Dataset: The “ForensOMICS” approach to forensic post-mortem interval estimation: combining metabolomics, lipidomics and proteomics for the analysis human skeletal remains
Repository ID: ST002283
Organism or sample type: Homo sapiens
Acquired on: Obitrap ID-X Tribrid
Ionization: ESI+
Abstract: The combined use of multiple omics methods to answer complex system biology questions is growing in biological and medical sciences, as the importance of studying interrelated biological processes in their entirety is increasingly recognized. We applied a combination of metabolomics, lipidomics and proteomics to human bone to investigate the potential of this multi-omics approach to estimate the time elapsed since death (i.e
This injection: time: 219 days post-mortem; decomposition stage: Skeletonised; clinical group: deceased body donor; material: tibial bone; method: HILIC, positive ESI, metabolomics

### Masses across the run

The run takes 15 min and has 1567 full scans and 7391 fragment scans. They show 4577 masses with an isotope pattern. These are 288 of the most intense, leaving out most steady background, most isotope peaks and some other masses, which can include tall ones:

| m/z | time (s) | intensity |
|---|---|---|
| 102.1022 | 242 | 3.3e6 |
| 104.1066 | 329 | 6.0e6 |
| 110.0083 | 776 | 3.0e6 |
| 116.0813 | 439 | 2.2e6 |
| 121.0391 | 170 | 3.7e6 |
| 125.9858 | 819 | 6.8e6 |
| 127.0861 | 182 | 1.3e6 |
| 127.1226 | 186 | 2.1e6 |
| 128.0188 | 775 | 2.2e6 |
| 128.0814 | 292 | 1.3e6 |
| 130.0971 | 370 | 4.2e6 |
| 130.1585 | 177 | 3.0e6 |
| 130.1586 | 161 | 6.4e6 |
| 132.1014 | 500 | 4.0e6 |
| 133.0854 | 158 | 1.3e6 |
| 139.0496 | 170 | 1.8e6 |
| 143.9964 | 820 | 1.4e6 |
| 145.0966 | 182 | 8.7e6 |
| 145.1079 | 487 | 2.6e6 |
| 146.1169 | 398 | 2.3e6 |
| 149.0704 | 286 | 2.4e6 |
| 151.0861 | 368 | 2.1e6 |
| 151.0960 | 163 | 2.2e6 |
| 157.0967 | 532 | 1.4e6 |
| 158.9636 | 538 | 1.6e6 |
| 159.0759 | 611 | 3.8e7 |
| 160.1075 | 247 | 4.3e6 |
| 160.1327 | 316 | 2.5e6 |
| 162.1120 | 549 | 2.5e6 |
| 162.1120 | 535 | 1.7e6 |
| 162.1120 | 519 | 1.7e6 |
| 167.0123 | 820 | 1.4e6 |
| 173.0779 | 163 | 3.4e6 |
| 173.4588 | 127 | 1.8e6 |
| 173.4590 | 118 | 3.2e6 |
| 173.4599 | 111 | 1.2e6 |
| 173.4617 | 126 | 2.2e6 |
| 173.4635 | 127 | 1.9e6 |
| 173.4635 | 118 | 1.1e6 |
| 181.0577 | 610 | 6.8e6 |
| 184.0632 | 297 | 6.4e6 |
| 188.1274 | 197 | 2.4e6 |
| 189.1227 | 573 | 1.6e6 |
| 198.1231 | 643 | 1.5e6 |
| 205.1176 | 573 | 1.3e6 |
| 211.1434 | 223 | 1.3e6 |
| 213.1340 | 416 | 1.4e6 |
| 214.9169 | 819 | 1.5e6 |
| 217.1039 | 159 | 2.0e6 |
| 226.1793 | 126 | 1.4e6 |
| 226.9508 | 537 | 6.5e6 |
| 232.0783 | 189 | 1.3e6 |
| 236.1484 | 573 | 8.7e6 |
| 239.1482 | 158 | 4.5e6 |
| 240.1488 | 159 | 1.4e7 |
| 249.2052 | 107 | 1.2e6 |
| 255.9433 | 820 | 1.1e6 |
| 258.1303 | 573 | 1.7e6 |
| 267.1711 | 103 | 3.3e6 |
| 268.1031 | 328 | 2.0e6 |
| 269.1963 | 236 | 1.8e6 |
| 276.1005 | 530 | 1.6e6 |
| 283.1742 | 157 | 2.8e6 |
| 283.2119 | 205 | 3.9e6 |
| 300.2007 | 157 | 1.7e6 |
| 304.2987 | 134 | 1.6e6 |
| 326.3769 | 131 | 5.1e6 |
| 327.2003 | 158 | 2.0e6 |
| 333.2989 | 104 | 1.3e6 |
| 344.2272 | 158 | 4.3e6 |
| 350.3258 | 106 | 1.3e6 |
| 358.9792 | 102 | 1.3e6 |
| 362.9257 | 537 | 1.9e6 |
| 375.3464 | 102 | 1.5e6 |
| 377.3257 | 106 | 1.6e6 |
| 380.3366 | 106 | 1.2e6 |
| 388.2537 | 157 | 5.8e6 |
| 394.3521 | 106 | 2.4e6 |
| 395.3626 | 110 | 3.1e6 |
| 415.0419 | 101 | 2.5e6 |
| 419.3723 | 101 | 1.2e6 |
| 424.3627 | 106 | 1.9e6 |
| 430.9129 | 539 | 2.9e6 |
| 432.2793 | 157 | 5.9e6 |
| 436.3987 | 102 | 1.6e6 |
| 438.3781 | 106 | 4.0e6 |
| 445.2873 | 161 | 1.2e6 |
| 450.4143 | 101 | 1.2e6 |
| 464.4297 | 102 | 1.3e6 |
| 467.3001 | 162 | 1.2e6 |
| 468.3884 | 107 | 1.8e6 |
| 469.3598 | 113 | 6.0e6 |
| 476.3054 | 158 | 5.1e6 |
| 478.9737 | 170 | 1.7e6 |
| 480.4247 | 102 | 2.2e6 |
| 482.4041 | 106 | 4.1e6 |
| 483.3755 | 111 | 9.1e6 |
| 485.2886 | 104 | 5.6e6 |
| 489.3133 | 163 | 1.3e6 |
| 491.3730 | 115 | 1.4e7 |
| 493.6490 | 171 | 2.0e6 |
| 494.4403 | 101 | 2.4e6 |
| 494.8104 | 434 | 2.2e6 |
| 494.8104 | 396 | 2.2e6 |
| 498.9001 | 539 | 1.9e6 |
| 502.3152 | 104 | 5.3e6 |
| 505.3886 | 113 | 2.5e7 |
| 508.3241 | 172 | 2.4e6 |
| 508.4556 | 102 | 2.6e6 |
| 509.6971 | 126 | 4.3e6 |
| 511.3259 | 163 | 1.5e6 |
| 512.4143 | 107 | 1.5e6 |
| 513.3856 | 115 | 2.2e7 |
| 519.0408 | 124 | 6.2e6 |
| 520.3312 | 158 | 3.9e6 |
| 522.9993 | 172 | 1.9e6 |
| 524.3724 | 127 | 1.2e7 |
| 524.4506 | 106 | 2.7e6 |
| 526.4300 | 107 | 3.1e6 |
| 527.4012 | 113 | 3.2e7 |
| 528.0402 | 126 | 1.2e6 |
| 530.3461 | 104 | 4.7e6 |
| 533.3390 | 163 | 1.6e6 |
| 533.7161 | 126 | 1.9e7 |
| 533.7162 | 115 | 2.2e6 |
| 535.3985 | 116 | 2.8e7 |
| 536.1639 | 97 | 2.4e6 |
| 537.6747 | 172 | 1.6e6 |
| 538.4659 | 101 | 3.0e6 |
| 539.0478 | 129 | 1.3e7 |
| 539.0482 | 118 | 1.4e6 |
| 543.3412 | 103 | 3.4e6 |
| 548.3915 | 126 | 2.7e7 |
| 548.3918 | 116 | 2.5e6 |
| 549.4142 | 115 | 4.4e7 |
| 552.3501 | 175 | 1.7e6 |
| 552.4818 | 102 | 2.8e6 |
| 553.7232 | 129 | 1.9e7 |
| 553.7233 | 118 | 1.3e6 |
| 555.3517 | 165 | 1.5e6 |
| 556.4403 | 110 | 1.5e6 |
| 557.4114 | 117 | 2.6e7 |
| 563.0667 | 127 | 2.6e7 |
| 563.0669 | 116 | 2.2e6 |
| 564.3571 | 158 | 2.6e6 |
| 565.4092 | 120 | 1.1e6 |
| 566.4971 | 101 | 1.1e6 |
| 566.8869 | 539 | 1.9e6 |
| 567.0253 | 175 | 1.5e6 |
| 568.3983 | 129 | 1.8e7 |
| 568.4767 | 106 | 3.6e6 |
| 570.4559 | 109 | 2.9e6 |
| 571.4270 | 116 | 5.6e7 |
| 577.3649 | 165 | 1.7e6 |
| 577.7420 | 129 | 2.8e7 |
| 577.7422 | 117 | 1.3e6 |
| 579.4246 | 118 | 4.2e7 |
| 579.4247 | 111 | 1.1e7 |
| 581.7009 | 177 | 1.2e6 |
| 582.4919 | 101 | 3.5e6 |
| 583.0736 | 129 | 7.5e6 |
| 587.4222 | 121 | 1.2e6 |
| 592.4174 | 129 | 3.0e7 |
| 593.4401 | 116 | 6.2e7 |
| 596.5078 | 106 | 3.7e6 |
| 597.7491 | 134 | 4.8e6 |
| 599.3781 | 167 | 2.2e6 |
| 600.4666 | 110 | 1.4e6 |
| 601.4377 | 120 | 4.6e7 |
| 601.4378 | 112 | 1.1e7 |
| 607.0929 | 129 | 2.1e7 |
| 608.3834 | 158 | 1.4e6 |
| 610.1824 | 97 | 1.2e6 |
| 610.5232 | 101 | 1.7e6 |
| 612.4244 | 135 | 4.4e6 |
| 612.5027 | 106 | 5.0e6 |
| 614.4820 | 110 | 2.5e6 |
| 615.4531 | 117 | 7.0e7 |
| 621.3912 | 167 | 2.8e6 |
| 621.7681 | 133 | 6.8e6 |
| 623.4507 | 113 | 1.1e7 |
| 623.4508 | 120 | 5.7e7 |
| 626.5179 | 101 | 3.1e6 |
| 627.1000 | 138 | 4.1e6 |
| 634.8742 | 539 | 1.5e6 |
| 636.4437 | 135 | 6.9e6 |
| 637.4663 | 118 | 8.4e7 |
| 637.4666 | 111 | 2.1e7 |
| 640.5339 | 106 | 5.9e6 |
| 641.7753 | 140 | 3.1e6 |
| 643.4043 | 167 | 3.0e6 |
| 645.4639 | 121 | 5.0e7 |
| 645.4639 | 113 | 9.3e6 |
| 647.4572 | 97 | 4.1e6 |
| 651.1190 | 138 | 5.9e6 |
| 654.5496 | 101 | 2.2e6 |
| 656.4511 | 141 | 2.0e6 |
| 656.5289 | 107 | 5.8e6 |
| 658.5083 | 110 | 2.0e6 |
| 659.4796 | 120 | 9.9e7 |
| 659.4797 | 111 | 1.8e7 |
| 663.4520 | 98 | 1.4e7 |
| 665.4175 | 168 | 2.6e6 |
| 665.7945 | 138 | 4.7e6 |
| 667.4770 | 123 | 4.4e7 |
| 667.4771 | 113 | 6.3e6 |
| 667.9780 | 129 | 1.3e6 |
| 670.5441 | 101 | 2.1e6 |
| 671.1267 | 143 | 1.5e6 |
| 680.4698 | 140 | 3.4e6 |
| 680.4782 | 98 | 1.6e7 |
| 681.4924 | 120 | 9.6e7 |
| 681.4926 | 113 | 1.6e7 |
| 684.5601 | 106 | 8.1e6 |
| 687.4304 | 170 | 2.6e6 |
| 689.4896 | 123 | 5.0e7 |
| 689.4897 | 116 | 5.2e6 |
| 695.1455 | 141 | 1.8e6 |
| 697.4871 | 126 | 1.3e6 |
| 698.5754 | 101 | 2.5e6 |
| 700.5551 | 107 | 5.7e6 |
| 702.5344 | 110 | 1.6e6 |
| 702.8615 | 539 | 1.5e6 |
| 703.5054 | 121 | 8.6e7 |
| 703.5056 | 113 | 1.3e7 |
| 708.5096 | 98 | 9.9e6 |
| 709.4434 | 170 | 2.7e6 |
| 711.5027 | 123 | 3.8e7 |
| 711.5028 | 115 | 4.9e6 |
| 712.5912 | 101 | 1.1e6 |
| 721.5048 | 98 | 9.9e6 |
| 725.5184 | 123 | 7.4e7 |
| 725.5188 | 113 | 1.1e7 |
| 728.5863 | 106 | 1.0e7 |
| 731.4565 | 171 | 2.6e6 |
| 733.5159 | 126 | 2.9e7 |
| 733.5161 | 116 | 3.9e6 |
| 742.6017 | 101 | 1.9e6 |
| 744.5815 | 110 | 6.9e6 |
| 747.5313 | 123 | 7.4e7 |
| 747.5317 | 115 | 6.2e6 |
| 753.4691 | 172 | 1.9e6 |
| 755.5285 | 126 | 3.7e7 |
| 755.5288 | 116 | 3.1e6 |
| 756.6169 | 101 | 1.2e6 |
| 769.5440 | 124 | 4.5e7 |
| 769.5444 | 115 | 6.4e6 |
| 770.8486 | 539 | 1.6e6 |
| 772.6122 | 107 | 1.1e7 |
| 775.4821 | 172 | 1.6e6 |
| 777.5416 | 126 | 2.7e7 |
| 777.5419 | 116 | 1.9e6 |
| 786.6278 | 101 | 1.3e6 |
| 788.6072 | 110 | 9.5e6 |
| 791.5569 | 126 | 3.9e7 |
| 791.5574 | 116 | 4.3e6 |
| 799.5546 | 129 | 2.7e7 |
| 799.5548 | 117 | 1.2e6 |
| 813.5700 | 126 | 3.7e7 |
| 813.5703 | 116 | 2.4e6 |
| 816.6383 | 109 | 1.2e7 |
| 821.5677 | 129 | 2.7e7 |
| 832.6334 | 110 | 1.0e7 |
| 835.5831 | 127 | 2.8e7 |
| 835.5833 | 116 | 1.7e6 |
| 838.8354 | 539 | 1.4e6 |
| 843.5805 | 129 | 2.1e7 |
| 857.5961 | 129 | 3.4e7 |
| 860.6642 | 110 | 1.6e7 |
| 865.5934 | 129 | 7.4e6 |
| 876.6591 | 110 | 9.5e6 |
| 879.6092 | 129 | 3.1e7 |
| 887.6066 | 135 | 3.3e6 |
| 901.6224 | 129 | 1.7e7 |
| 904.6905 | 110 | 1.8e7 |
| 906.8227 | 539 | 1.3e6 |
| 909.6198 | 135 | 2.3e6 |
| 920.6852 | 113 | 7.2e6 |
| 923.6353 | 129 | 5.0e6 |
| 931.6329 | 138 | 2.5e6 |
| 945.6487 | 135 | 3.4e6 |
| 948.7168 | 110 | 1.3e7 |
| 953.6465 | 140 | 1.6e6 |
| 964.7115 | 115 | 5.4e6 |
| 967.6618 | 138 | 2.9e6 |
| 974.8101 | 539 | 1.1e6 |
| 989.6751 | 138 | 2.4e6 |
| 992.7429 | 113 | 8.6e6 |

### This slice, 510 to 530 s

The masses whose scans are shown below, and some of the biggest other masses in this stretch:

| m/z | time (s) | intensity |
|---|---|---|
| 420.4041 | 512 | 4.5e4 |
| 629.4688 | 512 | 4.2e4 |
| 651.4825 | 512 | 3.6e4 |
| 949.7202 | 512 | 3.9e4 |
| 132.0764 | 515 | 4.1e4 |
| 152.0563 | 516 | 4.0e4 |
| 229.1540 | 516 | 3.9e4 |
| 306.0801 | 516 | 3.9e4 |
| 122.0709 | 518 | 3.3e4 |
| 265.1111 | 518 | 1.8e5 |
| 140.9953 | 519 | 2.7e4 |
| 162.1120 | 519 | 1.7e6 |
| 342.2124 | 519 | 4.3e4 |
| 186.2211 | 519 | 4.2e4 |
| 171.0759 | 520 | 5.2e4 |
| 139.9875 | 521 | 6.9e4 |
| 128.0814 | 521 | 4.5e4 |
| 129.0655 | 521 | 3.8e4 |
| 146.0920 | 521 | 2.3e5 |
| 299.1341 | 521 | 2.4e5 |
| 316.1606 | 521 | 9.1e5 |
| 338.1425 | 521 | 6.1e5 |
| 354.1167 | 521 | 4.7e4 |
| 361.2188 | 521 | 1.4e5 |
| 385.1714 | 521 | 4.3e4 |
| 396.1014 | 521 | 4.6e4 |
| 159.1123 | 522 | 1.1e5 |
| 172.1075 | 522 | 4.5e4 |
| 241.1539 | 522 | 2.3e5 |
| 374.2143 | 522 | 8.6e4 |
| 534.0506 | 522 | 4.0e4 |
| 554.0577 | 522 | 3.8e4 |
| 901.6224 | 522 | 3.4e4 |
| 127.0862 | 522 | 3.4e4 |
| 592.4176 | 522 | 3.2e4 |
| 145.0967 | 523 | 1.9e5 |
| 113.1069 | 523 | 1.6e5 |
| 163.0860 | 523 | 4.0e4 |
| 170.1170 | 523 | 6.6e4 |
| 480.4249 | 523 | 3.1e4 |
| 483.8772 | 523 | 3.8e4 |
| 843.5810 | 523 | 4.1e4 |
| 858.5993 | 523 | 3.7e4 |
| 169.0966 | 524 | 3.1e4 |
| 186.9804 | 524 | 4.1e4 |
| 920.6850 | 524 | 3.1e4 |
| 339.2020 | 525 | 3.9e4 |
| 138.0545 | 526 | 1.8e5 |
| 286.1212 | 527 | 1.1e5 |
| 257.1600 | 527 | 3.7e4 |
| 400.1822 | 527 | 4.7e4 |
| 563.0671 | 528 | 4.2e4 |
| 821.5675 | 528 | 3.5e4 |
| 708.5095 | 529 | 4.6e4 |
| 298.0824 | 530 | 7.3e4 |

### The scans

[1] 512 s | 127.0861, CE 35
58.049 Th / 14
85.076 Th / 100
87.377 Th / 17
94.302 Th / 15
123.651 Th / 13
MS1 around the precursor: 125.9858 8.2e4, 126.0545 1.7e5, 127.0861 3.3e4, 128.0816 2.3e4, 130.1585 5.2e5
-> C6H11N2O+; most likely C6H10N2O as [M+H]+. No structure assigned. A better scan would help confirm this. Confidence 0.83.
Assigned peaks:
  85.076: C4H9N2+

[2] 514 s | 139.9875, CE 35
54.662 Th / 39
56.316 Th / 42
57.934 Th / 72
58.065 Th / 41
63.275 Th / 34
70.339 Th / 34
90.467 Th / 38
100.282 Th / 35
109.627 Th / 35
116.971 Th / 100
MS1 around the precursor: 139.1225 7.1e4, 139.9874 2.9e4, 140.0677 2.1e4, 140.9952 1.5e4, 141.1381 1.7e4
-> Likely inorganic or metal-containing ion. Confidence 0.80. The spectrum may be mixed.

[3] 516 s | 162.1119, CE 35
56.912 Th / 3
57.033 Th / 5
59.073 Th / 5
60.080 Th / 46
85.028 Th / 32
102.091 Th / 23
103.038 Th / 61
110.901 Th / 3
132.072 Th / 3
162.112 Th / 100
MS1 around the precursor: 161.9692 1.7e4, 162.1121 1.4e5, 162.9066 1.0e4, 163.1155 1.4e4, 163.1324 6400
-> The ion is C7H16NO3+. Confidence 1.00. Likely class: Organonitrogen compounds.
Assigned peaks:
  57.033: C3H5O+
  60.080: C3H10N+
  85.028: C4H5O2+
  102.091: C5H12NO+
  103.038: C4H7O3+
  162.112: precursor

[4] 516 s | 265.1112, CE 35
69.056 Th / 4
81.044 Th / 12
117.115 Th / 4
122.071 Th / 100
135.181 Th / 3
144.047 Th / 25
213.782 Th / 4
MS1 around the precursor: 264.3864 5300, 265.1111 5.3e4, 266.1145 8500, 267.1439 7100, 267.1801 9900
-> The ion is C12H17N4OS+. Confidence 1.00. Likely class: Diazines.
Assigned peaks:
  81.044: C4H5N2+
  122.071: C6H8N3+
  144.047: C6H10NOS+

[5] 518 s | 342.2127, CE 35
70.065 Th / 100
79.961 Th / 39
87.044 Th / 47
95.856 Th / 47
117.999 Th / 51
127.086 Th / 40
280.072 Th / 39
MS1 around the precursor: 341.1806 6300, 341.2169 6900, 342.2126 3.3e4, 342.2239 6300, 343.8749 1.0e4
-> C15H28N5O4+; most likely C15H27N5O4 as [M+H]+. No structure assigned. Confidence 0.93. Likely class: Polypeptides. A better scan would help confirm this.
Assigned peaks:
  70.065: C4H8N+
  87.044: C4H7O2+
  127.086: C6H11N2O+

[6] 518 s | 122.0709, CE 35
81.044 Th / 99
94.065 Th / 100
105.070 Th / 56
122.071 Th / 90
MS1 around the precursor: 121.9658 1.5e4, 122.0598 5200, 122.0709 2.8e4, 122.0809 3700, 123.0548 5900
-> Appears at about the same time as scan 4, which has this ion among its fragments, so it may be a piece formed before the scan. Going by this scan only: The ion is C6H8N3+.

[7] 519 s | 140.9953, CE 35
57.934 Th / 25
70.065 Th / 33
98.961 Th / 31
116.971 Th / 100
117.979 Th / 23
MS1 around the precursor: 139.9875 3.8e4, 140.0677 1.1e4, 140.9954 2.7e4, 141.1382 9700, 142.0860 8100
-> Likely inorganic or metal-containing ion. Confidence 0.80.

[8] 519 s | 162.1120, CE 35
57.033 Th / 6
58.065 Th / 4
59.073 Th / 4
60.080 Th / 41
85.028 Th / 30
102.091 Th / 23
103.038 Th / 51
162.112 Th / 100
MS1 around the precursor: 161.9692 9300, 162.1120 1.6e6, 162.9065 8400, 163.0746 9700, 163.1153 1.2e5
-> The ion is C7H16NO3+. Confidence 1.00. Likely class: Organonitrogen compounds.
Assigned peaks:
  57.033: C3H5O+
  58.065: C3H8N+
  60.080: C3H10N+
  85.028: C4H5O2+
  102.091: C5H12NO+
  103.038: C4H7O3+
  162.112: precursor

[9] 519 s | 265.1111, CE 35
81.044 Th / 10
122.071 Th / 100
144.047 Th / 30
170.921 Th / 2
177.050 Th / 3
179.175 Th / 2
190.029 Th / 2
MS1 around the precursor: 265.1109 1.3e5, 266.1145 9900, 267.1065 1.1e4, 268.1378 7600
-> The ion is C12H17N4OS+. Confidence 1.00. Likely class: Diazines.
Assigned peaks:
  81.044: C4H5N2+
  122.071: C6H8N3+
  144.047: C6H10NOS+

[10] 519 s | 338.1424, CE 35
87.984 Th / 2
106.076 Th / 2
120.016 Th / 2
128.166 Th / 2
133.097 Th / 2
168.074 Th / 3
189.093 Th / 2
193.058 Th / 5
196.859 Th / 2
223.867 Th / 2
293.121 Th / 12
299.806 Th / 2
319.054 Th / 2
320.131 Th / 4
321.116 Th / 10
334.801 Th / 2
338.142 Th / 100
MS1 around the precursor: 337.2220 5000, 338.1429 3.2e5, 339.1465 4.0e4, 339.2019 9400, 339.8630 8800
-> C12H21N5NaO5+; most likely C12H21N5O5 as [M+Na]+. No structure assigned. Confidence 0.92.
Structure candidates for C12H21N5O5 [M+Na]+, most likely first:
  N2-Acetyl-glutaminyl-glutamamide, CC(=O)NC(CCC(N)=O)C(=O)NC(CCC(N)=O)C(N)=O: 38%
  other: 62%
Assigned peaks:
  120.016: C3H3N3NaO+
  168.074: C5H11N3NaO2+
  193.058: C7H10N2NaO3+
  293.121: C11H18N4NaO4+
  320.131: C12H19N5NaO4+
  321.116: C12H18N4NaO5+
  338.142: precursor

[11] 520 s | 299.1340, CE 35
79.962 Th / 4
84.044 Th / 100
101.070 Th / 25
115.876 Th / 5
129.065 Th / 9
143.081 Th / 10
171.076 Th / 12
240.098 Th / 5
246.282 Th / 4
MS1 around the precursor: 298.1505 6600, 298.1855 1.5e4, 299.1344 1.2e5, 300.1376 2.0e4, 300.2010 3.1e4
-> C12H19N4O5+; most likely C12H18N4O5 as [M+H]+. No structure assigned. Confidence 0.74. Likely class: Carboxylic acids and derivatives.
Structure candidates for C12H18N4O5 [M+H]+, most likely first:
  CC(=O)NC(CCC(N)=O)C(=O)NC1CCC(=O)NC1=O (in silico): 16%
  CC(=O)NC(CCC(N)=O)C(=O)NC(=O)C1CCC(=O)N1 (in silico): 3%
  other: 81%
Assigned peaks:
  84.044: C4H6NO+
  101.070: C4H9N2O+
  129.065: C5H9N2O2+
  143.081: C6H11N2O2+
  171.076: C7H11N2O3+

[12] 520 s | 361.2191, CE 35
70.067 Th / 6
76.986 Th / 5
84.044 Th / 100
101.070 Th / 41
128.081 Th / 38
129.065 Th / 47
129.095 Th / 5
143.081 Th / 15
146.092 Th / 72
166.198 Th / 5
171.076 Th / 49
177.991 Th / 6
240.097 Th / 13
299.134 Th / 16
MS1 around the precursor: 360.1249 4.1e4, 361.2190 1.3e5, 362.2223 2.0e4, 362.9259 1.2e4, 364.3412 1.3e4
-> Formula: undetermined. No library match.

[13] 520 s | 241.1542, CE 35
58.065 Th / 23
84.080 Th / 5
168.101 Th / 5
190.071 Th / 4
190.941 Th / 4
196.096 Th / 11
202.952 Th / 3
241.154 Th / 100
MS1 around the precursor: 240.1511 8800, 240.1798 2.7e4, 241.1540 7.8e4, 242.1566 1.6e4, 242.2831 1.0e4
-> The ion is C12H21N2O3+. Confidence 1.00. Likely class: Carboxylic acids and derivatives.
Assigned peaks:
  58.065: C3H8N+
  84.080: C5H10N+
  168.101: C9H14NO2+
  196.096: C10H14NO3+
  241.154: precursor

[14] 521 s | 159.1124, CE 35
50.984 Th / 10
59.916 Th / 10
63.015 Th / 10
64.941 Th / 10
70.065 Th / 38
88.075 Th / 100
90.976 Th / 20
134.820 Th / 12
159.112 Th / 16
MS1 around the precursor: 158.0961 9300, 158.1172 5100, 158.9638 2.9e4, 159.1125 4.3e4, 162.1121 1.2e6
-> The ion is C7H15N2O2+. A better scan would help confirm this. Confidence 0.93.
Structure candidates for C7H14N2O2 [M+H]+, most likely first:
  3-amino-1-morpholin-4-ylpropan-1-one, NCCC(=O)N1CCOCC1: 7%
  N-ethylmorpholine-4-carboxamide, CCNC(=O)N1CCOCC1: 4%
  other: 89%
Assigned peaks:
  70.065: C4H8N+
  88.075: C4H10NO+
  159.112: precursor

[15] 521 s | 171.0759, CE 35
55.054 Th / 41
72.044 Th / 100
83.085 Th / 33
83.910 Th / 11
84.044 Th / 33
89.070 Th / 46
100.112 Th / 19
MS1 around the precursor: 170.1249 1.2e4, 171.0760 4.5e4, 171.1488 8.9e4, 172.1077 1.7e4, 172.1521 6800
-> Appears at about the same time as scan 11, whose fragments include this mass, so it may be a piece broken off in the ion source. Going by this scan only: The ion is C7H11N2O3+. Confidence 0.99.
Assigned peaks:
  55.054: C4H7+
  72.044: C3H6NO+
  83.085: C6H11+
  84.044: C4H6NO+
  89.070: C3H9N2O+

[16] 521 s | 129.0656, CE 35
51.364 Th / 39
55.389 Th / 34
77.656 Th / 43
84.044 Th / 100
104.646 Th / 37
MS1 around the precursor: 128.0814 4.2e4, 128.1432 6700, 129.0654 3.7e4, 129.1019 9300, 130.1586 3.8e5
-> The ion is C5H9N2O2+. A better scan would help confirm this. Some main peaks are unassigned, so the spectrum may be mixed.

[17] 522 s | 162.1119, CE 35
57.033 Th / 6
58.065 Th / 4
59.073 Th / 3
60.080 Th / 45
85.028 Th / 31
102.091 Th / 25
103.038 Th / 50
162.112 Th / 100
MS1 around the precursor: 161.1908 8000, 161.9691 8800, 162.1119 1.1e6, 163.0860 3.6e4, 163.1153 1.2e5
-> The ion is C7H16NO3+. Confidence 1.00.
Assigned peaks:
  57.033: C3H5O+
  58.065: C3H8N+
  60.080: C3H10N+
  85.028: C4H5O2+
  102.091: C5H12NO+
  103.038: C4H7O3+
  162.112: precursor

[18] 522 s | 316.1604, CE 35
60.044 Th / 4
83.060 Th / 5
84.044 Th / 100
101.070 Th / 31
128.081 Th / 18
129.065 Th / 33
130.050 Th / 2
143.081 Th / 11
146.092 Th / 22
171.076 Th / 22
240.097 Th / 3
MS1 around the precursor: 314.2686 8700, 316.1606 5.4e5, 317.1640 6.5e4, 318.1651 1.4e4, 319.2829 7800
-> Elutes with scan 10, and the two masses fit one molecule, C12H21N5O5, as [M+Na]+ there and [M+H]+ here. Likely N2-Acetyl-glutaminyl-glutamamide, CC(=O)NC(CCC(N)=O)C(=O)NC(CCC(N)=O)C(N)=O or a close isomer (C12H21N5O5, [M+H]+). Confidence 0.78. Likely class: Carboxylic acids and derivatives.
Assigned peaks:
  60.044: C2H6NO+
  83.060: C4H7N2+
  84.044: C4H6NO+
  101.070: C4H9N2O+
  128.081: C5H10N3O+
  129.065: C5H9N2O2+
  143.081: C6H11N2O2+
  146.092: C5H12N3O2+
  171.076: C7H11N2O3+

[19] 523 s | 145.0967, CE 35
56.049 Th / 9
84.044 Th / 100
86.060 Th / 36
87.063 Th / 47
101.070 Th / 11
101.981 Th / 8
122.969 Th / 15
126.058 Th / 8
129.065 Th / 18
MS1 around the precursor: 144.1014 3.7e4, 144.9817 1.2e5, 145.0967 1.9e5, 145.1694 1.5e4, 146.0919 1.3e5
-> The ion is C6H13N2O2+. Confidence 1.00.
Assigned peaks:
  56.049: C3H6N+
  84.044: C4H6NO+
  86.060: C4H8NO+
  101.070: C4H9N2O+
  129.065: C5H9N2O2+

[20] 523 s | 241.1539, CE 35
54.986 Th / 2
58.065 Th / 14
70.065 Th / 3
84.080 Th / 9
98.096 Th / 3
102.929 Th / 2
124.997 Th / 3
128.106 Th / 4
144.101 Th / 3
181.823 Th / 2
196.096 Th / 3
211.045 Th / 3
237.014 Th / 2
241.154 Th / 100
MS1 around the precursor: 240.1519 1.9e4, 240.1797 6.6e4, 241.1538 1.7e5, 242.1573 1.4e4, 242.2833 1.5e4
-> The ion is C12H21N2O3+. Confidence 1.00. Likely class: Carboxylic acids and derivatives.
Assigned peaks:
  58.065: C3H8N+
  70.065: C4H8N+
  84.080: C5H10N+
  98.096: C6H12N+
  128.106: C7H14NO+
  144.101: C7H14NO2+
  196.096: C10H14NO3+
  241.154: precursor

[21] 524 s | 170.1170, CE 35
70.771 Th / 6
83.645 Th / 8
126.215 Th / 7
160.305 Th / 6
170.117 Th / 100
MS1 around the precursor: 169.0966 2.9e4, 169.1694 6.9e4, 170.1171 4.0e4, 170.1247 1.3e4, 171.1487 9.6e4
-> The ion is C9H16NO2+. A better scan would help confirm this.

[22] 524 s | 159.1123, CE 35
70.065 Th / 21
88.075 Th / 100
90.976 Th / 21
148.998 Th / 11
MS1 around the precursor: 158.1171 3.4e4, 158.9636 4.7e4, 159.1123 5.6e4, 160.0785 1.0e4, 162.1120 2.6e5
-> C7H15N2O2+; most likely C7H14N2O2 as [M+H]+. No structure assigned. Confidence 0.92.
Assigned peaks:
  70.065: C4H8N+
  88.075: C4H10NO+

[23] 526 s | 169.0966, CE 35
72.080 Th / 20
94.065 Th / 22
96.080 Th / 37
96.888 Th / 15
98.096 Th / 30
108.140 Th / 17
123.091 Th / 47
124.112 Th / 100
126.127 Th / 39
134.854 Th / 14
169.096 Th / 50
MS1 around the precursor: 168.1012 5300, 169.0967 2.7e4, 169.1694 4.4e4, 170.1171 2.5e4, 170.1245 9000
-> C8H13N2O2+; most likely C8H12N2O2 as [M+H]+. No structure assigned. The spectrum may be mixed.

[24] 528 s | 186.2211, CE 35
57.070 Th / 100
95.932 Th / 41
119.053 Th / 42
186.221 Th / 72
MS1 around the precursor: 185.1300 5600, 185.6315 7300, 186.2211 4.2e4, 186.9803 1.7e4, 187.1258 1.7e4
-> The ion is C12H28N+. Confidence 0.99. Likely class: Organonitrogen compounds.
Assigned peaks:
  57.070: C4H9+
  186.221: precursor

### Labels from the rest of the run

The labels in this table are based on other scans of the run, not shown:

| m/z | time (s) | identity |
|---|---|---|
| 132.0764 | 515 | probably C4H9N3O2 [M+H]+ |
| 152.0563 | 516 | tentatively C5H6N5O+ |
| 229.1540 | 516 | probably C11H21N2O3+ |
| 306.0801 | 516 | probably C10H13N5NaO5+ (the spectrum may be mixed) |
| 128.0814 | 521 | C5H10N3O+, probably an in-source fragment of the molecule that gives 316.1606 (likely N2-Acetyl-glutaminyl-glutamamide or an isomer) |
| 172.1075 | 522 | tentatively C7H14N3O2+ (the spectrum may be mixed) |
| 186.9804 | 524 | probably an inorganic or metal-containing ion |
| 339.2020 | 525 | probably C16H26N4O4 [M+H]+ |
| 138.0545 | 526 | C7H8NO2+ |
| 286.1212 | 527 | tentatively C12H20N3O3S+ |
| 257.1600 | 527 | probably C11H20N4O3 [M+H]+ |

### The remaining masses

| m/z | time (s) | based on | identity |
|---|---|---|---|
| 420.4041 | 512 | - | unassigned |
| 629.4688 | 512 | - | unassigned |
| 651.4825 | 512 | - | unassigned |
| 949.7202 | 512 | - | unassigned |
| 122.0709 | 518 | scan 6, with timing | C6H8N3+, probably an in-source fragment of the molecule that gives 265.1111 (C12H17N4OS+) |
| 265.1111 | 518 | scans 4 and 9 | C12H17N4OS+ |
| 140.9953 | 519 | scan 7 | probably an inorganic or metal-containing ion |
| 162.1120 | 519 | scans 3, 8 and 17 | C7H16NO3+ |
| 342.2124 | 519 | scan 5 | probably C15H27N5O4 [M+H]+ |
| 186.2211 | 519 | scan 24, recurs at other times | C12H28N+ (perhaps background, or a peak's tail) |
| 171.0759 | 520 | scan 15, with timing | C7H11N2O3+, probably an in-source fragment of the molecule that gives 316.1606 (likely N2-Acetyl-glutaminyl-glutamamide or an isomer) |
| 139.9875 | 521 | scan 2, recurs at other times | probably an inorganic or metal-containing ion (perhaps background, or a peak's tail) |
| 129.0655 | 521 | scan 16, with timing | C5H9N2O2+, probably an in-source fragment of the molecule that gives 316.1606 (likely N2-Acetyl-glutaminyl-glutamamide or an isomer) |
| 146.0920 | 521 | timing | probably an in-source fragment of the molecule that gives 316.1606 (likely N2-Acetyl-glutaminyl-glutamamide or an isomer) |
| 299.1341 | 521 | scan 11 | probably C12H18N4O5 [M+H]+ |
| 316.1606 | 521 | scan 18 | likely N2-Acetyl-glutaminyl-glutamamide or an isomer, C12H21N5O5 [M+H]+ |
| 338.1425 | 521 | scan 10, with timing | probably [M+Na]+ of the molecule that gives 316.1606 (likely N2-Acetyl-glutaminyl-glutamamide or an isomer) |
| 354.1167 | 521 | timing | probably [M+K]+ of the molecule that gives 316.1606 (likely N2-Acetyl-glutaminyl-glutamamide or an isomer) |
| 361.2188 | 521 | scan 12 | unassigned |
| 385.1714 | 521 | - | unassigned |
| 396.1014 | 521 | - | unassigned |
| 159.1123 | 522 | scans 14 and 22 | probably C7H14N2O2 [M+H]+ |
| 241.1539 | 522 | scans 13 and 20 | C12H21N2O3+ |
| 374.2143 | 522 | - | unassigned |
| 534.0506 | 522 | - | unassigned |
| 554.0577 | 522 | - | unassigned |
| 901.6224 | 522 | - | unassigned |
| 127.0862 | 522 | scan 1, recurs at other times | probably C6H10N2O [M+H]+ (perhaps background, or a peak's tail) |
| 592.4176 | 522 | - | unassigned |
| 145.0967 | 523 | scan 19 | C6H13N2O2+ |
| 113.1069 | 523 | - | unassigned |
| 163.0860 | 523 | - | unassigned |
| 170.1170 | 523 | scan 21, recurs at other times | probably C9H16NO2+ (perhaps background, or a peak's tail) |
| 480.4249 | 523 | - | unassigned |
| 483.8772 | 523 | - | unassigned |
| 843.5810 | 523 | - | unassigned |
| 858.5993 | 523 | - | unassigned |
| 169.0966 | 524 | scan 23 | probably C8H12N2O2 [M+H]+ (the spectrum may be mixed) |
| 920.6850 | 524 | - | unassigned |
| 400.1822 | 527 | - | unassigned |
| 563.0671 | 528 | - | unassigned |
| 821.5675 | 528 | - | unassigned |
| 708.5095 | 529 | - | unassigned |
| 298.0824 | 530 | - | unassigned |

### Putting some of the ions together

- At 521 s, 7 masses probably come from one molecule, likely N2-Acetyl-glutaminyl-glutamamide or an isomer (C12H21N5O5): 316.1606 [M+H]+, 338.1425 [M+Na]+, 354.1167 [M+K]+, 128.0814 fragment, 129.0655 fragment, 146.0920 fragment and 171.0759 fragment.